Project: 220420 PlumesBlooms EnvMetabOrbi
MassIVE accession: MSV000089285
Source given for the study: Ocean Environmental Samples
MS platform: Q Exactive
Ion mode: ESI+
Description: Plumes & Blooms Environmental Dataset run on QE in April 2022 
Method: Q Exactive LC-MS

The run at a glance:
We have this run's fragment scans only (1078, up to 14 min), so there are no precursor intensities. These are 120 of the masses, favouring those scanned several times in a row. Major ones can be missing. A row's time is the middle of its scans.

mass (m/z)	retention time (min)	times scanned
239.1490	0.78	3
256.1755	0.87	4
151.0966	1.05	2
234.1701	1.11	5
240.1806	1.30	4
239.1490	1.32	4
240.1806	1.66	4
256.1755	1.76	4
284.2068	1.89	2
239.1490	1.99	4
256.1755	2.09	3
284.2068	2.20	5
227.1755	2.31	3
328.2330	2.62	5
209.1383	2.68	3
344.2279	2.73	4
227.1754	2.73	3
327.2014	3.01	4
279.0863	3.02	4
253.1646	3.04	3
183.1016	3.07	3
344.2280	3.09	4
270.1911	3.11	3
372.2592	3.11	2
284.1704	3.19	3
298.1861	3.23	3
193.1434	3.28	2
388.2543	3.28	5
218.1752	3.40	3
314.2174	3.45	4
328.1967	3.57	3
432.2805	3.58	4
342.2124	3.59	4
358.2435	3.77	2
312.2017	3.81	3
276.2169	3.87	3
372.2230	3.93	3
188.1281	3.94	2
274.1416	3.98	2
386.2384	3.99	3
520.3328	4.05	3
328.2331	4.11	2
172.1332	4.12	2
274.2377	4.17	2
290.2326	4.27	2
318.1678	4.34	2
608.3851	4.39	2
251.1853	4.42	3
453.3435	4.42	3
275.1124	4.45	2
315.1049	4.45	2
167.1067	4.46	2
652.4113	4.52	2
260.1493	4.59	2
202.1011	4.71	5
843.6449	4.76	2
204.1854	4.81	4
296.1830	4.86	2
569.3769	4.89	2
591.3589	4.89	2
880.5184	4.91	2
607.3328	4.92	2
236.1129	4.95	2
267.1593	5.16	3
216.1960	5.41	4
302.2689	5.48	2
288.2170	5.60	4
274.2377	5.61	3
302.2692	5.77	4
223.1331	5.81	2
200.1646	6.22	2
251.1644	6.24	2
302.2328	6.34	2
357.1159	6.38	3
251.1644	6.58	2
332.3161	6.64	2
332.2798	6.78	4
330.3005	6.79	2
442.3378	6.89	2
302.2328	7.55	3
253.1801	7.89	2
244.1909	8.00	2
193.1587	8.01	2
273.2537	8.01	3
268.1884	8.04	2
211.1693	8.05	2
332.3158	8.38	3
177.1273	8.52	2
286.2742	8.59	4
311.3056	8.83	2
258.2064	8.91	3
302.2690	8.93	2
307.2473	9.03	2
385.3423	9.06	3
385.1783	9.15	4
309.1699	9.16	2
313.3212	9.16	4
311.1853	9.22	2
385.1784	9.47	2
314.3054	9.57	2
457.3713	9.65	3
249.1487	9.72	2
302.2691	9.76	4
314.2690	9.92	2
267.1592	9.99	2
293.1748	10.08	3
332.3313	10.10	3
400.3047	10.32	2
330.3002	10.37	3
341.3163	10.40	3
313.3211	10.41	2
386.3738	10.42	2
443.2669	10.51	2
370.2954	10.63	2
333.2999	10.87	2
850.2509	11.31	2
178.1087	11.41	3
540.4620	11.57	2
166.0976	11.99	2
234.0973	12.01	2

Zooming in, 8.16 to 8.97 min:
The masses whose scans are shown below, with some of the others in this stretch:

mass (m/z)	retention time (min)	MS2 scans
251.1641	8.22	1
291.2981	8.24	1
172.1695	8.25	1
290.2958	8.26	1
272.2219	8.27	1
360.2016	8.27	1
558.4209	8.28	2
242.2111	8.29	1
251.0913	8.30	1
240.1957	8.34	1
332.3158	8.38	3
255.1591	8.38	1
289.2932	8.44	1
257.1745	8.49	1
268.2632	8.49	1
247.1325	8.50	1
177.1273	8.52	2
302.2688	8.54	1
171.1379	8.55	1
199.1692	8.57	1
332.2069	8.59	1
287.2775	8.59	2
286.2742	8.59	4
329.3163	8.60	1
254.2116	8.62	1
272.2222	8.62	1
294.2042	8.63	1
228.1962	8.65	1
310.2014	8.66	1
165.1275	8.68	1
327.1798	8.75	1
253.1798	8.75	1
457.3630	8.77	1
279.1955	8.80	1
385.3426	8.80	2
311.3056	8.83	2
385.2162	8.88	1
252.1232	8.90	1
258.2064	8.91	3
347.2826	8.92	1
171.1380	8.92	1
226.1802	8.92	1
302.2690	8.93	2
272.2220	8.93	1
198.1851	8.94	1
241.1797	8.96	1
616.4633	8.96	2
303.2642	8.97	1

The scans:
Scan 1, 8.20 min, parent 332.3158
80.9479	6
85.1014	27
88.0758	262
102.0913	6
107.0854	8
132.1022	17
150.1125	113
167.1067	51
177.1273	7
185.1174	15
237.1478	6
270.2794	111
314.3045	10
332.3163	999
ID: Ion formula C19H42NO3+; adduct and structure open.
Annotated peaks:
- 85.1014 = C6H13+
- 88.0758 = C4H10NO+
- 132.1022 = C6H14NO2+
- 150.1125 = C6H16NO3+
- 270.2794 = C17H36NO+
- 332.3163 = C19H42NO3+ (precursor)

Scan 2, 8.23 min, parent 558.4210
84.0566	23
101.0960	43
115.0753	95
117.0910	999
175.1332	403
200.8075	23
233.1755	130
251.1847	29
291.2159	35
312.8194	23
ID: Tentatively PPG (9), CC(O)COC(C)COC(C)COC(C)COC(C)COC(C)COC(C)COC(C)COC(C)CO (C27H56O10, [M+NH4]+).
Annotated peaks:
- 101.0960 = C6H13O+
- 115.0753 = C6H11O2+
- 117.0910 = C6H13O2+
- 175.1332 = C9H19O3+
- 233.1755 = C12H25O4+
Ranked candidates for C27H56O10 [M+NH4]+:
- PPG (9), CC(O)COC(C)COC(C)COC(C)COC(C)COC(C)COC(C)COC(C)COC(C)CO, p=0.67
- something else, p=0.33

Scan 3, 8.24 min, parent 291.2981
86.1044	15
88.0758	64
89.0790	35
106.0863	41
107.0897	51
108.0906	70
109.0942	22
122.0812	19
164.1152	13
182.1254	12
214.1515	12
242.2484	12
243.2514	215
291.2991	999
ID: Low-mass fragments fit 88.0758 C4H10NO+.

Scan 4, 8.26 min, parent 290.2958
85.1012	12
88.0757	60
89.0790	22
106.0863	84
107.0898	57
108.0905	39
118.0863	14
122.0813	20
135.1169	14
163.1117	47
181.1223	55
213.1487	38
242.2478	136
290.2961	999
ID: Low-mass fragments fit 88.0757 C4H10NO+, 85.1012 C6H13+.

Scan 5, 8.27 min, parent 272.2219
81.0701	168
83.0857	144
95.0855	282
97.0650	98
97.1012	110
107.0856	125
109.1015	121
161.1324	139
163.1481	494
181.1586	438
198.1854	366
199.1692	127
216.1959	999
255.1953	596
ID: Ion formula C15H30NO3+; adduct and structure open.
Annotated peaks:
- 81.0701 = C6H9+
- 83.0857 = C6H11+
- 95.0855 = C7H11+
- 97.0650 = C6H9O+
- 97.1012 = C7H13+
- 107.0856 = C8H11+
- 109.1015 = C8H13+
- 161.1324 = C12H17+
- 163.1481 = C12H19+
- 181.1586 = C12H21O+
- 198.1854 = C12H24NO+
- 199.1692 = C12H23O2+
- 216.1959 = C12H26NO2+
- 255.1953 = C15H27O3+

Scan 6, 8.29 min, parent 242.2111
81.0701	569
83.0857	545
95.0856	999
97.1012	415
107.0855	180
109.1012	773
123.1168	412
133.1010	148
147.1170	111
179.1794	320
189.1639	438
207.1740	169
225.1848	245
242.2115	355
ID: Ion formula C14H28NO2+; adduct and structure open.
Annotated peaks:
- 81.0701 = C6H9+
- 83.0857 = C6H11+
- 95.0856 = C7H11+
- 97.1012 = C7H13+
- 107.0855 = C8H11+
- 109.1012 = C8H13+
- 123.1168 = C9H15+
- 133.1010 = C10H13+
- 147.1170 = C11H15+
- 179.1794 = C13H23+
- 189.1639 = C14H21+
- 207.1740 = C14H23O+
- 225.1848 = C14H25O2+
- 242.2115 = C14H28NO2+ (precursor)

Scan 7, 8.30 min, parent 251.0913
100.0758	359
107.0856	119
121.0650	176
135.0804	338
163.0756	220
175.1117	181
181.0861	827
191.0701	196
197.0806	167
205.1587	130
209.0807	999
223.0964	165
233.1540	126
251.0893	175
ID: Ion formula C13H15O5+; adduct and structure open.
Annotated peaks:
- 107.0856 = C8H11+
- 121.0650 = C8H9O+
- 135.0804 = C9H11O+
- 163.0756 = C10H11O2+
- 181.0861 = C10H13O3+
- 191.0701 = C11H11O3+
- 197.0806 = C10H13O4+
- 209.0807 = C11H13O4+
- 223.0964 = C12H15O4+
- 251.0893 = C13H15O5+ (precursor)

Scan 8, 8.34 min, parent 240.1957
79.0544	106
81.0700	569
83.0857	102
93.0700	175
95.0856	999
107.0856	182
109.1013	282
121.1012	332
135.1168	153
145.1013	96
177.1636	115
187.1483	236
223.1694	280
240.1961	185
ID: Ion formula C14H26NO2+; adduct and structure open.
Annotated peaks:
- 79.0544 = C6H7+
- 81.0700 = C6H9+
- 83.0857 = C6H11+
- 93.0700 = C7H9+
- 95.0856 = C7H11+
- 107.0856 = C8H11+
- 109.1013 = C8H13+
- 121.1012 = C9H13+
- 135.1168 = C10H15+
- 145.1013 = C11H13+
- 177.1636 = C13H21+
- 187.1483 = C14H19+
- 223.1694 = C14H23O2+
- 240.1961 = C14H26NO2+ (precursor)

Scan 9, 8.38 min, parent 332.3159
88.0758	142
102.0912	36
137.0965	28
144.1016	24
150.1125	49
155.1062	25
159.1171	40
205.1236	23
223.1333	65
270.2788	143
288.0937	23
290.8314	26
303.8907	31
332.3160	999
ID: Tentative composition C19H42NO3+.
Annotated peaks:
- 88.0758 = C4H10NO+
- 102.0912 = C5H12NO+
- 137.0965 = C9H13O+
- 144.1016 = C7H14NO2+
- 150.1125 = C6H16NO3+
- 155.1062 = C9H15O2+
- 270.2788 = C17H36NO+
- 332.3160 = C19H42NO3+ (precursor)

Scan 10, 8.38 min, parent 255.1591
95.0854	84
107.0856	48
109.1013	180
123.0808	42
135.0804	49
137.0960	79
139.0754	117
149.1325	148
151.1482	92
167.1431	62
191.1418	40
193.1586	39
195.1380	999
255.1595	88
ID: Ion formula C14H23O4+; adduct and structure open.
Annotated peaks:
- 95.0854 = C7H11+
- 107.0856 = C8H11+
- 109.1013 = C8H13+
- 123.0808 = C8H11O+
- 135.0804 = C9H11O+
- 137.0960 = C9H13O+
- 139.0754 = C8H11O2+
- 149.1325 = C11H17+
- 151.1482 = C11H19+
- 167.1431 = C11H19O+
- 195.1380 = C12H19O2+
- 255.1595 = C14H23O4+ (precursor)

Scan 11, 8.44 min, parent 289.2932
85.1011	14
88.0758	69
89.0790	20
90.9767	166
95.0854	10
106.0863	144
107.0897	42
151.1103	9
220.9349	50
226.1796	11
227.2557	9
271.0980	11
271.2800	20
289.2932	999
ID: Low-mass fragments fit 88.0758 C4H10NO+, 85.1011 C6H13+.

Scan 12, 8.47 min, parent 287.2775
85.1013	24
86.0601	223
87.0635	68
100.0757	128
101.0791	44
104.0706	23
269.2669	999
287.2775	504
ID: Ion formula C17H36NO2+; adduct and structure open. The selected precursor is its M+1 isotope peak.

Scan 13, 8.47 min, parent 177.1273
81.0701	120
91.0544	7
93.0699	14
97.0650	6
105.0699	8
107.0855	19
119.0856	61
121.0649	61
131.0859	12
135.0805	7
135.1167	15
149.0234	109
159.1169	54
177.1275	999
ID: Ion formula C12H17O+; adduct and structure open.
Annotated peaks:
- 81.0701 = C6H9+
- 91.0544 = C7H7+
- 93.0699 = C7H9+
- 97.0650 = C6H9O+
- 105.0699 = C8H9+
- 107.0855 = C8H11+
- 119.0856 = C9H11+
- 121.0649 = C8H9O+
- 131.0859 = C10H11+
- 135.0805 = C9H11O+
- 135.1167 = C10H15+
- 159.1169 = C12H15+
- 177.1275 = C12H17O+ (precursor)
Ranked candidates for C12H16O [M+H]+:
- CC1=CCCC2(C)CCC(=O)C=C12 (in silico), p=0.10
- 4a,7-dimethyl-3,4,5,6-tetrahydronaphthalen-2-one, CC1=CC2=CC(=O)CCC2(C)CC1, p=0.06
- 4a,5-dimethyl-3,4,7,8-tetrahydronaphthalen-2-one, CC1=CCCC2=CC(=O)CCC12C, p=0.06
- 6-cyclohexylhex-3-en-5-yn-2-one, CC(=O)C=CC#CC1CCCCC1, p=0.06
- CC1=CC2=CC(=O)CC(C)C2CC1 (in silico), p=0.05
- something else, p=0.67

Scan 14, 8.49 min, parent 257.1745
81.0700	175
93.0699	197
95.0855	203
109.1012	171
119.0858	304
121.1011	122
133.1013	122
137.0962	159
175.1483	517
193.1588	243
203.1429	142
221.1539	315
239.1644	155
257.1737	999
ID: A weak lead: FA 14:2;O2, C14H24O4, [M+H]+.
Annotated peaks:
- 81.0700 = C6H9+
- 93.0699 = C7H9+
- 95.0855 = C7H11+
- 109.1012 = C8H13+
- 119.0858 = C9H11+
- 121.1011 = C9H13+
- 133.1013 = C10H13+
- 137.0962 = C9H13O+
- 175.1483 = C13H19+
- 193.1588 = C13H21O+
- 203.1429 = C14H19O+
- 221.1539 = C14H21O2+
- 239.1644 = C14H23O3+
- 257.1737 = C14H25O4+ (precursor)

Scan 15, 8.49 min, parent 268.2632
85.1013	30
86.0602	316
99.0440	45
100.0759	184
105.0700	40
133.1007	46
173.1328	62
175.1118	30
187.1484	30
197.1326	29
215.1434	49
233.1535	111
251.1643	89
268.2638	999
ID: Ion formula C17H34NO+; adduct and structure open. Another ion of the same compound would help confirm this.
Annotated peaks:
- 85.1013 = C6H13+
- 86.0602 = C4H8NO+
- 100.0759 = C5H10NO+
- 105.0700 = C8H9+
- 133.1007 = C10H13+
- 268.2638 = C17H34NO+ (precursor)

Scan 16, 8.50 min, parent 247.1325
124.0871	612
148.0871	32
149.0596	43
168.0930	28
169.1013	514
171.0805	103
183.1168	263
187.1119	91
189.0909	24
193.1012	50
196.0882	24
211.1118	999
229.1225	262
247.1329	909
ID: Ion formula C15H19O3+; adduct and structure open.
Annotated peaks:
- 149.0596 = C9H9O2+
- 169.1013 = C13H13+
- 171.0805 = C12H11O+
- 183.1168 = C14H15+
- 187.1119 = C13H15O+
- 193.1012 = C15H13+
- 211.1118 = C15H15O+
- 229.1225 = C15H17O2+
- 247.1329 = C15H19O3+ (precursor)

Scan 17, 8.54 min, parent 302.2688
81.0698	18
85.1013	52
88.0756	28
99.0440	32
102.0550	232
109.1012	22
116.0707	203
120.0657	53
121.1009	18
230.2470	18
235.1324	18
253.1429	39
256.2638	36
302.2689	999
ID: Likely CCCCCCCCCCCCCNC(C(=O)O)C(C)O or a close isomer (C17H35NO3, [M+H]+).
Annotated peaks:
- 81.0698 = C6H9+
- 85.1013 = C6H13+
- 88.0756 = C4H10NO+
- 99.0440 = C5H7O2+
- 102.0550 = C4H8NO2+
- 109.1012 = C8H13+
- 116.0707 = C5H10NO2+
- 120.0657 = C4H10NO3+
- 121.1009 = C9H13+
- 230.2470 = C14H32NO+
- 256.2638 = C16H34NO+
- 302.2689 = C17H36NO3+ (precursor)
Ranked candidates for C17H35NO3 [M+H]+:
- CCCCCCCCCCCCCNC(C(=O)O)C(C)O, p=0.35
- something else, p=0.65

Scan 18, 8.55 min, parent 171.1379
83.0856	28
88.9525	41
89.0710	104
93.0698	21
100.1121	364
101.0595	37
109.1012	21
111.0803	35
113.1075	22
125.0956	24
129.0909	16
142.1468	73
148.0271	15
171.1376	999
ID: Ion C10H19O2+, likely [M+H]+ of C10H18O2; structure open.

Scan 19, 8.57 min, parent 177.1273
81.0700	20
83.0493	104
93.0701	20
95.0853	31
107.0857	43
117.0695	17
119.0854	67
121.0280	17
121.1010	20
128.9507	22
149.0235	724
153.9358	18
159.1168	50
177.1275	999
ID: Ion formula C12H17O+; adduct and structure open.

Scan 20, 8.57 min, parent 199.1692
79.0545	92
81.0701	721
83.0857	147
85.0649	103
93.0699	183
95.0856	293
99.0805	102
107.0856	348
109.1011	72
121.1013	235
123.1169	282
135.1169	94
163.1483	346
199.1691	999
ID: Ion formula C12H23O2+; adduct and structure open.
Annotated peaks:
- 79.0545 = C6H7+
- 81.0701 = C6H9+
- 83.0857 = C6H11+
- 85.0649 = C5H9O+
- 93.0699 = C7H9+
- 95.0856 = C7H11+
- 99.0805 = C6H11O+
- 107.0856 = C8H11+
- 109.1011 = C8H13+
- 121.1013 = C9H13+
- 123.1169 = C9H15+
- 135.1169 = C10H15+
- 163.1483 = C12H19+
- 199.1691 = C12H23O2+ (precursor)

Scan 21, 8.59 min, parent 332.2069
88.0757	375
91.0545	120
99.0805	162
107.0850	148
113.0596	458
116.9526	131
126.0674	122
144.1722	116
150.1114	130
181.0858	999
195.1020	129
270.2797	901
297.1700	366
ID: Tentative composition C16H30NO6+. The call may need more than this one scan.
Annotated peaks:
- 91.0545 = C7H7+
- 99.0805 = C6H11O+
- 107.0850 = C8H11+
- 113.0596 = C6H9O2+
- 181.0858 = C10H13O3+
- 297.1700 = C16H25O5+

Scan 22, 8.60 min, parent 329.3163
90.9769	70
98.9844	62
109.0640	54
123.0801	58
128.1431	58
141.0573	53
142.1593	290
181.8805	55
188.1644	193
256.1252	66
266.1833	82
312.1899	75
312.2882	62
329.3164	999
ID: Tentative composition C19H41N2O2+.

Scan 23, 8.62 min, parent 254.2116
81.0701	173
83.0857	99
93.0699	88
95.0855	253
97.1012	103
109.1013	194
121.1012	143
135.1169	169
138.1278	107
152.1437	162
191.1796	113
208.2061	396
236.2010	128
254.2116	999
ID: Ion formula C15H28NO2+; adduct and structure open.
Annotated peaks:
- 81.0701 = C6H9+
- 83.0857 = C6H11+
- 93.0699 = C7H9+
- 95.0855 = C7H11+
- 97.1012 = C7H13+
- 109.1013 = C8H13+
- 121.1012 = C9H13+
- 135.1169 = C10H15+
- 138.1278 = C9H16N+
- 152.1437 = C10H18N+
- 191.1796 = C14H23+
- 208.2061 = C14H26N+
- 236.2010 = C15H26NO+
- 254.2116 = C15H28NO2+ (precursor)

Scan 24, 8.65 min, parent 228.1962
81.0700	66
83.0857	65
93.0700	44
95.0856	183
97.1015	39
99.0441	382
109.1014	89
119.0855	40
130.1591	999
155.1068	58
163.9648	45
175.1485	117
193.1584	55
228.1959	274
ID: Ion C13H26NO2+, likely [M+H]+ of C13H25NO2; structure open.
Annotated peaks:
- 81.0700 = C6H9+
- 83.0857 = C6H11+
- 93.0700 = C7H9+
- 95.0856 = C7H11+
- 99.0441 = C5H7O2+
- 109.1014 = C8H13+
- 130.1591 = C8H20N+
- 155.1068 = C9H15O2+
- 175.1485 = C13H19+
- 193.1584 = C13H21O+
- 228.1959 = C13H26NO2+ (precursor)
Ranked candidates for C13H25NO2 [M+H]+:
- N-octyl-4-oxopentanamide, CCCCCCCCNC(=O)CCC(C)=O, p=0.35
- something else, p=0.65

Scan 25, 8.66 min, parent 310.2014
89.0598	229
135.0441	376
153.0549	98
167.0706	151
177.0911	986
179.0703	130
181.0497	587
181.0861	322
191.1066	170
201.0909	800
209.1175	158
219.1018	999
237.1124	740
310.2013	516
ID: Ion C17H28NO4+, likely [M+NH4]+ of C17H24O4; structure open.
Annotated peaks:
- 135.0441 = C8H7O2+
- 153.0549 = C8H9O3+
- 167.0706 = C9H11O3+
- 177.0911 = C11H13O2+
- 179.0703 = C10H11O3+
- 181.0497 = C9H9O4+
- 181.0861 = C10H13O3+
- 191.1066 = C12H15O2+
- 209.1175 = C12H17O3+
- 237.1124 = C13H17O4+
- 310.2013 = C17H28NO4+ (precursor)

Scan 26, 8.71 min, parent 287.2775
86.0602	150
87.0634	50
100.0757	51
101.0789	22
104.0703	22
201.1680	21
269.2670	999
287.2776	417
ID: Ion formula C17H36NO2+; adduct and structure open. The selected precursor is its M+1 isotope peak.

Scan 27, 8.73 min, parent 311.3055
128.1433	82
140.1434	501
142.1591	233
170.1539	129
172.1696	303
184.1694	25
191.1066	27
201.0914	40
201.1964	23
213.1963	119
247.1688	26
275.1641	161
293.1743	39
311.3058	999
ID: Ion C19H39N2O+, likely [M+H]+ of C19H38N2O; structure open.
Annotated peaks:
- 128.1433 = C8H18N+
- 140.1434 = C9H18N+
- 142.1591 = C9H20N+
- 170.1539 = C10H20NO+
- 172.1696 = C10H22NO+
- 184.1694 = C11H22NO+
- 201.1964 = C11H25N2O+
- 213.1963 = C12H25N2O+
- 311.3058 = C19H39N2O+ (precursor)

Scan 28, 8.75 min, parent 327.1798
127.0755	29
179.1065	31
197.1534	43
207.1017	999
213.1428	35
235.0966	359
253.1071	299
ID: Ion C17H27O6+, likely [M+H]+ of C17H26O6; structure open.
Annotated peaks:
- 197.1534 = C12H21O2+
- 207.1017 = C12H15O3+
- 253.1071 = C13H17O5+

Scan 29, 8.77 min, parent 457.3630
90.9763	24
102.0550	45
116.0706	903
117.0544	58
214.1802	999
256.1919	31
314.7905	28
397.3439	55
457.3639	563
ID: Ion C25H49N2O5+, likely [M+H]+ of C25H48N2O5; structure open.
Annotated peaks:
- 102.0550 = C4H8NO2+
- 116.0706 = C5H10NO2+
- 117.0544 = C5H9O3+
- 214.1802 = C12H24NO2+
- 397.3439 = C23H45N2O3+
- 457.3639 = C25H49N2O5+ (precursor)

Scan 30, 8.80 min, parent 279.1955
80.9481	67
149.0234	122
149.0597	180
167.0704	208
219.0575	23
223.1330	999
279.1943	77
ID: Ion formula C17H27O3+; adduct and structure open.
Annotated peaks:
- 149.0597 = C9H9O2+
- 167.0704 = C9H11O3+
- 223.1330 = C13H19O3+
- 279.1943 = C17H27O3+ (precursor)

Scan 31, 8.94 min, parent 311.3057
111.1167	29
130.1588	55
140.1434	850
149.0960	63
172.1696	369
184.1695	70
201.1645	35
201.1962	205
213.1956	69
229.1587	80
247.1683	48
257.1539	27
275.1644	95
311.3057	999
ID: Ion C19H39N2O+, likely [M+H]+ of C19H38N2O; structure open.
Annotated peaks:
- 130.1588 = C8H20N+
- 140.1434 = C9H18N+
- 149.0960 = C10H13O+
- 172.1696 = C10H22NO+
- 184.1695 = C11H22NO+
- 201.1962 = C11H25N2O+
- 213.1956 = C12H25N2O+
- 311.3057 = C19H39N2O+ (precursor)

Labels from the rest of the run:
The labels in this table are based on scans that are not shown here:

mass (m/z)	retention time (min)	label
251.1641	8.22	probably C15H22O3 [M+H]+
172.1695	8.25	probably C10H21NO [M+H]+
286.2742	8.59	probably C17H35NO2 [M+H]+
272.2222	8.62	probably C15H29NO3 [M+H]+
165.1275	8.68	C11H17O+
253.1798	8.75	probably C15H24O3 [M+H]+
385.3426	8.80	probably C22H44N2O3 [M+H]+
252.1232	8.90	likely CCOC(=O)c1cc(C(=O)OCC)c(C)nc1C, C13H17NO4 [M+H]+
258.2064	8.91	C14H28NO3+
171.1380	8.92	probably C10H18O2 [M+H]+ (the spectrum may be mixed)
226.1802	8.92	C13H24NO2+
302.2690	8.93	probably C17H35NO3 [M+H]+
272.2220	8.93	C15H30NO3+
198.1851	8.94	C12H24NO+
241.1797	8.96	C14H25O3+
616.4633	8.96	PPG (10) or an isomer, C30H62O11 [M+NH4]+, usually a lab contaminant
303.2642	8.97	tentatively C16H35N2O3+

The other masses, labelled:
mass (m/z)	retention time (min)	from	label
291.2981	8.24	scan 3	unassigned
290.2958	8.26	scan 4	unassigned
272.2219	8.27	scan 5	C15H30NO3+
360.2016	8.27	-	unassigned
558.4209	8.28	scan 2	tentatively PPG (9), C27H56O10 [M+NH4]+, usually a lab contaminant
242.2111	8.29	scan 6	C14H28NO2+
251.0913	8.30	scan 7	C13H15O5+
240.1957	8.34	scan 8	C14H26NO2+
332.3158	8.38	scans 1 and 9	C19H42NO3+
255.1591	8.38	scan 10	C14H23O4+
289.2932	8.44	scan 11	unassigned
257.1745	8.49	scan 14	tentatively FA 14:2;O2, C14H24O4 [M+H]+
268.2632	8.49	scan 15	probably C17H34NO+
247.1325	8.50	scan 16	C15H19O3+
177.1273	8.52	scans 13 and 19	C12H17O+
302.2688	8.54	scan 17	likely CCCCCCCCCCCCCNC(C(=O)O)C(C)O or an isomer, C17H35NO3 [M+H]+
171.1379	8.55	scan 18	probably C10H18O2 [M+H]+
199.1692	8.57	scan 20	C12H23O2+
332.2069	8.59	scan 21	tentatively C16H30NO6+
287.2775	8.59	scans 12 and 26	perhaps an isotope peak of C17H36NO2+
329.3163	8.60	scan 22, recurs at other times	tentatively C19H41N2O2+ (perhaps background, or a peak's tail)
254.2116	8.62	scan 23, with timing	probably [M+H-H2O]+ of the molecule that gives 272.2222 (C15H29NO3)
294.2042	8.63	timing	probably [M+Na]+ of the molecule that gives 272.2222 (C15H29NO3)
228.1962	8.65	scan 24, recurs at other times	probably C13H25NO2 [M+H]+ (perhaps background, or a peak's tail)
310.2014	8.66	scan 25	probably C17H24O4 [M+NH4]+
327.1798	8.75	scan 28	probably C17H26O6 [M+H]+
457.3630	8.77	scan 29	probably C25H48N2O5 [M+H]+
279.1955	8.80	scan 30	C17H27O3+
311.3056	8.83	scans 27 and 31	probably C19H38N2O [M+H]+
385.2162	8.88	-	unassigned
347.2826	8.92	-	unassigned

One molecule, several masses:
- At 8.62 min, 3 masses probably come from one molecule, C15H29NO3: 272.2222 [M+H]+, 294.2042 [M+Na]+ and 254.2116 [M+H-H2O]+.